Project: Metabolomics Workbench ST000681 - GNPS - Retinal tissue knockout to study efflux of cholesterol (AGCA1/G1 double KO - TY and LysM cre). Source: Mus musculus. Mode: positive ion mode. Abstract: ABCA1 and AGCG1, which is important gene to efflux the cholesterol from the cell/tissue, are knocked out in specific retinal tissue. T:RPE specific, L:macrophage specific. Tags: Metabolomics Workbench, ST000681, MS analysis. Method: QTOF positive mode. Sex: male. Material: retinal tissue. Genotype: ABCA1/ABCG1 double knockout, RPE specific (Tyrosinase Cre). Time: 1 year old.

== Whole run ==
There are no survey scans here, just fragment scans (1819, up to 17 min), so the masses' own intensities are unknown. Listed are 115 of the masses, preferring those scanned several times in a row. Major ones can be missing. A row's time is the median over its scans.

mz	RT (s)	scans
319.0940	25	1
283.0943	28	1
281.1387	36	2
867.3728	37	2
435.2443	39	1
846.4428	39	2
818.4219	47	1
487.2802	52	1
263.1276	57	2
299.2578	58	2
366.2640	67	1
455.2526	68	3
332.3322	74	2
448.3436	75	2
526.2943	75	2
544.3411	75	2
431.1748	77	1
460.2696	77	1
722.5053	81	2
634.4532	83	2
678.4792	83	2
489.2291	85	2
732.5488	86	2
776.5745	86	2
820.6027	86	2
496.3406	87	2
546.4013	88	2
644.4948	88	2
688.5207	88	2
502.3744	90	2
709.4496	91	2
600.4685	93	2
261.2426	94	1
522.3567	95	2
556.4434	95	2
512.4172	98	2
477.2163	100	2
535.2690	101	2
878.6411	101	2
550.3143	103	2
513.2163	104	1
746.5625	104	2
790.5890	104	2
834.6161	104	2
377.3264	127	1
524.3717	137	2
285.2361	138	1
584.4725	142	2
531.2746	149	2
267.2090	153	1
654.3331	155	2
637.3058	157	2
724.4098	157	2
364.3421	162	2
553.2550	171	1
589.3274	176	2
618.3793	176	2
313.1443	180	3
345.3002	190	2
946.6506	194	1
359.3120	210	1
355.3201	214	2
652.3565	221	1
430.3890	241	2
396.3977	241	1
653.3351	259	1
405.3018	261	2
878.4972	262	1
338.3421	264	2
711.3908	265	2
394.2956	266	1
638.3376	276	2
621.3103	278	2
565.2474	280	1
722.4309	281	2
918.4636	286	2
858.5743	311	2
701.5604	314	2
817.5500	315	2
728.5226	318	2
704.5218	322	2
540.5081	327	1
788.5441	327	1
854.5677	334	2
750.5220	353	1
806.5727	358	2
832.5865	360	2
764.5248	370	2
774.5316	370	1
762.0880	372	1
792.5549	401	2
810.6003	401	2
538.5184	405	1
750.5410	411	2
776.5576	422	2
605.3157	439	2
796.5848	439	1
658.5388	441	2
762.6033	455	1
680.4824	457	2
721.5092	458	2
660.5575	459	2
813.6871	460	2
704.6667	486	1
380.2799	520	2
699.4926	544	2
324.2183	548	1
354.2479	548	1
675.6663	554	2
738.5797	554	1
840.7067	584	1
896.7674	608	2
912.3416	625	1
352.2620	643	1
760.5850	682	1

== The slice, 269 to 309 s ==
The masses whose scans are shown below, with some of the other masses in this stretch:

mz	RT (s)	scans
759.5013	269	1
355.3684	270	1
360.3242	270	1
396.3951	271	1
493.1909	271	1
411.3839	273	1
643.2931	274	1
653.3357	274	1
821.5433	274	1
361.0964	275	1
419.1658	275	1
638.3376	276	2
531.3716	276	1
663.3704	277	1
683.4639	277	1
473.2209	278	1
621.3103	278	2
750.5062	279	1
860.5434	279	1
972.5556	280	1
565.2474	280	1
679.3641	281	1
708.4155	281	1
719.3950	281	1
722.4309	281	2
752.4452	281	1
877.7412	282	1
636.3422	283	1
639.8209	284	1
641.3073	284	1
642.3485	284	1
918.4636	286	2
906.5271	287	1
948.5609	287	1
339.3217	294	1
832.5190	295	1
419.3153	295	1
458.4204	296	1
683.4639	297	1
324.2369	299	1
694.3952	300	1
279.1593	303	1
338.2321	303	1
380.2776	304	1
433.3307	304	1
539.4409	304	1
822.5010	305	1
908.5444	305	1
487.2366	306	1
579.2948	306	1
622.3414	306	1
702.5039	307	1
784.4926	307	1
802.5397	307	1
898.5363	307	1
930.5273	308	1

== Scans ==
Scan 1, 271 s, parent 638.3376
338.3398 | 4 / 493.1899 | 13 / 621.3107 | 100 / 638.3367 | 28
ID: Losses from the precursor: NH3 to 621.3107.

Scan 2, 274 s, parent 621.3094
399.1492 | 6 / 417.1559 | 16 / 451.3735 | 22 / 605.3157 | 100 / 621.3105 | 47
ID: Ion formula C33H51O7P2+; adduct and structure open. A better scan would help confirm this.

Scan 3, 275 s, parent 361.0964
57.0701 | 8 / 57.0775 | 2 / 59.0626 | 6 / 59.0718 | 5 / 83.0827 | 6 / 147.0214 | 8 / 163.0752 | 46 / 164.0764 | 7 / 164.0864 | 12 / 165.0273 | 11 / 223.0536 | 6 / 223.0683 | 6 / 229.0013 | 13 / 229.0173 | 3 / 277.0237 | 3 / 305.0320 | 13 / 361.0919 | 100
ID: Losses from the precursor: C4H8 to 305.0320. Low-mass fragments fit 57.0701 C4H9+.

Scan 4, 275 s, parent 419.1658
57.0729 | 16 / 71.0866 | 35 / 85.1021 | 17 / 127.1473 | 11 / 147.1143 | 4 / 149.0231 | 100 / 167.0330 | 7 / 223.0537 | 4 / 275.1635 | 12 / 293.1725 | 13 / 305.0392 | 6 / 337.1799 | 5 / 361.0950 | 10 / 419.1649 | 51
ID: Low-mass fragments fit 127.1473 C9H19+, 85.1021 C6H13+, 71.0866 C5H11+.

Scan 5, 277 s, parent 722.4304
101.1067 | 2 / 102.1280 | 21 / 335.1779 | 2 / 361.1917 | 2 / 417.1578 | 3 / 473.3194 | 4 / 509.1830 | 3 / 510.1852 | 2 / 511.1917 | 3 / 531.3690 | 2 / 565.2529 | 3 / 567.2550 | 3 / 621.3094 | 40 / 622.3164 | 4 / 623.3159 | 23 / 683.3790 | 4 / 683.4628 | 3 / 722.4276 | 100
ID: Low-mass fragments fit 102.1280 C6H16N+, 101.1067 C5H13N2+.

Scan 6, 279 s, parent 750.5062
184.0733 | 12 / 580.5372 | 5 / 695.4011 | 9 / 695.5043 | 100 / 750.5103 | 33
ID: Likely formula C42H72NO8P ([M+H]+, ion C42H73NO8P+).
Peaks: 750.5103: C42H73NO8P+ (precursor); 695.5043: C40H72O7P+ (C2HNO lost); 184.0733: C5H15NO4P+

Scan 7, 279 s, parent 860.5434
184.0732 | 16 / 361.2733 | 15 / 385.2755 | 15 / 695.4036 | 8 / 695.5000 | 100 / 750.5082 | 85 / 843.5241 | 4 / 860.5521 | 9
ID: Best ion formula, uncertain: C48H79NO10P+.
Peaks: 860.5521: C48H79NO10P+ (precursor); 750.5082: C42H73NO8P+; 385.2755: C25H37O3+; 361.2733: C23H37O3+; 184.0732: C5H15NO4P+

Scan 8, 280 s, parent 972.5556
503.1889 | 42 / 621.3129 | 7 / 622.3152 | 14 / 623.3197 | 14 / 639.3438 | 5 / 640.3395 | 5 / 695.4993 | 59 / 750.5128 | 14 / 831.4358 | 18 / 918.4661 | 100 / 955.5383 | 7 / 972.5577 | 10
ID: PI 44:12, C53H79O13P, [M+NH4]+; phosphatidylinositol by its class-specific fragments.
Peaks: 972.5577: C53H83NO13P+ (precursor); 955.5383: C53H80O13P+ (NH3 lost); 640.3395: C36H51NO7P+; 639.3438: C37H52O7P+; 622.3152: C32H49NO9P+

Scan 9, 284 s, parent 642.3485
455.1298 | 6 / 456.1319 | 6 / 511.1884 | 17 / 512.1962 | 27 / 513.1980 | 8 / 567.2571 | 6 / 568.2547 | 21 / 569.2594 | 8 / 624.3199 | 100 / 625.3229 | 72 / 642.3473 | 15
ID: Losses from the precursor: NH3 to 625.3229.

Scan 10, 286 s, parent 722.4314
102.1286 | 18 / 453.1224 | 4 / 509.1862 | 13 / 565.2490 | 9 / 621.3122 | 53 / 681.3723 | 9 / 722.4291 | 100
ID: Low-mass fragments fit 102.1286 C6H16N+. Ranked ion formulas (unconfirmed): C35H64NO14+, score 0.31.

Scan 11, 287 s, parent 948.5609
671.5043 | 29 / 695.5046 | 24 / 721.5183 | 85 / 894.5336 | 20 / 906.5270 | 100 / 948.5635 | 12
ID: A weak lead: PI 42:10, C51H79O13P, [M+NH4]+.

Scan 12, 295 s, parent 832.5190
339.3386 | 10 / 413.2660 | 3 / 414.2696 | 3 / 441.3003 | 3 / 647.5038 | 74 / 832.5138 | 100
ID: Ion formula C46H75NO10P+; adduct and structure open. Likely class: Glycerophospholipids.

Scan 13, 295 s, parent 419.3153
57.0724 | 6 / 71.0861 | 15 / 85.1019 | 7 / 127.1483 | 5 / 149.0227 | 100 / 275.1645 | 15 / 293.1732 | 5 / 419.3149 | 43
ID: Ion formula C26H43O4+; adduct and structure open. Likely class: Benzene and substituted derivatives.
Peaks: 419.3149: C26H43O4+ (precursor); 293.1732: C17H25O4+; 275.1645: C17H23O3+; 149.0227: C8H5O3+; 127.1483: C9H19+; 85.1019: C6H13+; 71.0861: C5H11+

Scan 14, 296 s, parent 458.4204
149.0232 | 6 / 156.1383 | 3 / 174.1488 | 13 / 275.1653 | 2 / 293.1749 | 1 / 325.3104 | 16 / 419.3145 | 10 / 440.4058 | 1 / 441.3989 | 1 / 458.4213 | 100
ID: Ion formula C27H56NO4+; adduct and structure open. Likely class: Fatty Acyls.
Candidates for C27H55NO4 [M+H]+, with the chance of each: CCCCCCCCCCCCCCCCCC(=O)OCCCN(CC(C)O)CC(C)O (in silico): 12%; not listed: 88%
Peaks: 458.4213: C27H56NO4+ (precursor); 325.3104: C21H41O2+; 174.1488: C9H20NO2+; 156.1383: C9H18NO+

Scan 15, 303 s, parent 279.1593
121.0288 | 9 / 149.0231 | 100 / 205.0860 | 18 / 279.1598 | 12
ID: Tentatively Dibutyl phthalate, CCCCOC(=O)c1ccccc1C(=O)OCCCC or a related isomer (C16H22O4, [M+H]+). Likely class: Benzene and substituted derivatives.
Peaks: 279.1598: C16H23O4+ (precursor); 205.0860: C12H13O3+ (C4H10O lost); 149.0231: C8H5O3+; 121.0288: C7H5O2+

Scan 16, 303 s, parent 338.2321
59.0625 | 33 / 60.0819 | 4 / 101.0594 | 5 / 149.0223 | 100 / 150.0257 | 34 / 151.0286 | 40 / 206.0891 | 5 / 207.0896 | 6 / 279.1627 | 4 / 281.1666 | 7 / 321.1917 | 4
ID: Best ion formula, uncertain: C19H32NO4+.

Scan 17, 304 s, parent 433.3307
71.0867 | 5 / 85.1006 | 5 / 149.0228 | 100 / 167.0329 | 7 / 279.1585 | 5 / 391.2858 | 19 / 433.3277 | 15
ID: Ion formula C27H45O4+; adduct and structure open.
Peaks: 433.3277: C27H45O4+ (precursor); 391.2858: C24H39O4+ (C3H6 lost); 279.1585: C16H23O4+; 167.0329: C8H7O4+; 149.0228: C8H5O3+; 85.1006: C6H13+; 71.0867: C5H11+

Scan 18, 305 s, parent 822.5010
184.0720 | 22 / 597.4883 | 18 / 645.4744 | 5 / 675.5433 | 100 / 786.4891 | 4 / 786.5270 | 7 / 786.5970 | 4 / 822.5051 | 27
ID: Best ion formula, uncertain: C48H69N3NaO7+. Another ion of the same compound would help confirm this.

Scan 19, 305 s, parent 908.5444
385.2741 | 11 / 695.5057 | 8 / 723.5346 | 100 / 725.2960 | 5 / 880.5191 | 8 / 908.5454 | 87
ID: Level 3: PS 46:12 | C52H78NO10P | [M+H]+. Sum composition; the individual chains are not resolved.
Peaks: 908.5454: C52H79NO10P+ (precursor); 880.5191: C50H75NO10P+ (C2H4 lost)

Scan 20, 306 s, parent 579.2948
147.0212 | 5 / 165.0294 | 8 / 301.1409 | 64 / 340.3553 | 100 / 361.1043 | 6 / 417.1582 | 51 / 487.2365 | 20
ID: Ion formula C32H44NaO8+; adduct and structure open. Another ion of the same compound would help confirm this.

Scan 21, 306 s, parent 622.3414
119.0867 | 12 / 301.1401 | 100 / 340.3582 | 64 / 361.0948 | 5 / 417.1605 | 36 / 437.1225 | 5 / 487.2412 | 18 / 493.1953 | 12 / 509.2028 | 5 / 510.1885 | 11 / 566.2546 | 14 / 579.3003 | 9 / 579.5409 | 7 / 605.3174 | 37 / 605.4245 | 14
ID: Losses from the precursor: NH3 to 605.3174. Low-mass fragments fit 119.0867 C9H11+.

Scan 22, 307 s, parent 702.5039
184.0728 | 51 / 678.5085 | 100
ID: [M+H]+ of PC 30:2, C38H72NO8P (rule-based lipid annotation). Only the total of carbons and double bonds is known.
Peaks: 184.0728: C5H15NO4P+

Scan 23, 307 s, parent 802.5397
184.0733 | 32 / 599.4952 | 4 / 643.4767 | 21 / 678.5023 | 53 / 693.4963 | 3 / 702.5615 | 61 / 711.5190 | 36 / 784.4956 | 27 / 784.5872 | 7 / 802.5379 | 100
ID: Lipid: PC 38:8 (C46H76NO8P, [M+H]+).
Peaks: 802.5379: C46H77NO8P+ (precursor); 643.4767: C43H63O4+; 184.0733: C5H15NO4P+

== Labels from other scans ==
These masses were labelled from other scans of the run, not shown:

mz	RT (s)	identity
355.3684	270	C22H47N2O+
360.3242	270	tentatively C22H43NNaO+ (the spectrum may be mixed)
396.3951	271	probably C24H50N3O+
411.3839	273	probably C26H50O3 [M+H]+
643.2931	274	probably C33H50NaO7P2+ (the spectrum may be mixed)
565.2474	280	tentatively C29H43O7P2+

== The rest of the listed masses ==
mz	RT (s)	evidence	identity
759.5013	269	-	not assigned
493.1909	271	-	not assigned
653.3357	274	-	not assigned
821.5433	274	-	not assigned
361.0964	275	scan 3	not assigned
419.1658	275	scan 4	not assigned
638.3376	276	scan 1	not assigned
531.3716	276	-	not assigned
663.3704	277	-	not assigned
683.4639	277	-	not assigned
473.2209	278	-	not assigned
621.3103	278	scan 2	probably C33H51O7P2+
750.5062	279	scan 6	probably C42H72NO8P [M+H]+
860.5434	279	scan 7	tentatively C48H79NO10P+
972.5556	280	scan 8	PI 44:12, C53H79O13P [M+NH4]+
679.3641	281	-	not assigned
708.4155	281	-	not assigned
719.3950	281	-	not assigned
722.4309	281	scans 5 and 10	not assigned
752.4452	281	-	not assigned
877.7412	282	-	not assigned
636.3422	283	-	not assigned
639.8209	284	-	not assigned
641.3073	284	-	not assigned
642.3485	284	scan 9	not assigned
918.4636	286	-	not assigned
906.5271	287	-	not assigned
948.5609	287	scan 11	tentatively PI 42:10, C51H79O13P [M+NH4]+
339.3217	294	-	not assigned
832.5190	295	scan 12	C46H75NO10P+
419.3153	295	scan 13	C26H43O4+
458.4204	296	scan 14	C27H56NO4+
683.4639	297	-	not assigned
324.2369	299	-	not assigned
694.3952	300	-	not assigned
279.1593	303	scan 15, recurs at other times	tentatively Dibutyl phthalate or an isomer, C16H22O4 [M+H]+, usually a lab contaminant (perhaps background, or a peak's tail)
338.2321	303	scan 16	tentatively C19H32NO4+
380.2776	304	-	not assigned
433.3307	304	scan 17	C27H45O4+
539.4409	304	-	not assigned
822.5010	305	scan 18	tentatively C48H69N3NaO7+
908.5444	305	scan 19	PS 46:12, C52H78NO10P [M+H]+
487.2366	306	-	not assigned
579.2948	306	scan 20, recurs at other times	probably C32H44NaO8+ (perhaps background, or a peak's tail)
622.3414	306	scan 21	not assigned
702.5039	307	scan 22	PC 30:2, C38H72NO8P [M+H]+
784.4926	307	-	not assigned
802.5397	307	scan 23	PC 38:8, C46H76NO8P [M+H]+
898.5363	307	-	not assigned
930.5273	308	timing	probably [M+Na]+ of the molecule that gives 908.5444 (PS 46:12)

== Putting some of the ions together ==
- At 305 s, 2 masses probably come from one molecule, PS 46:12 (C52H78NO10P): 908.5444 [M+H]+ and 930.5273 [M+Na]+.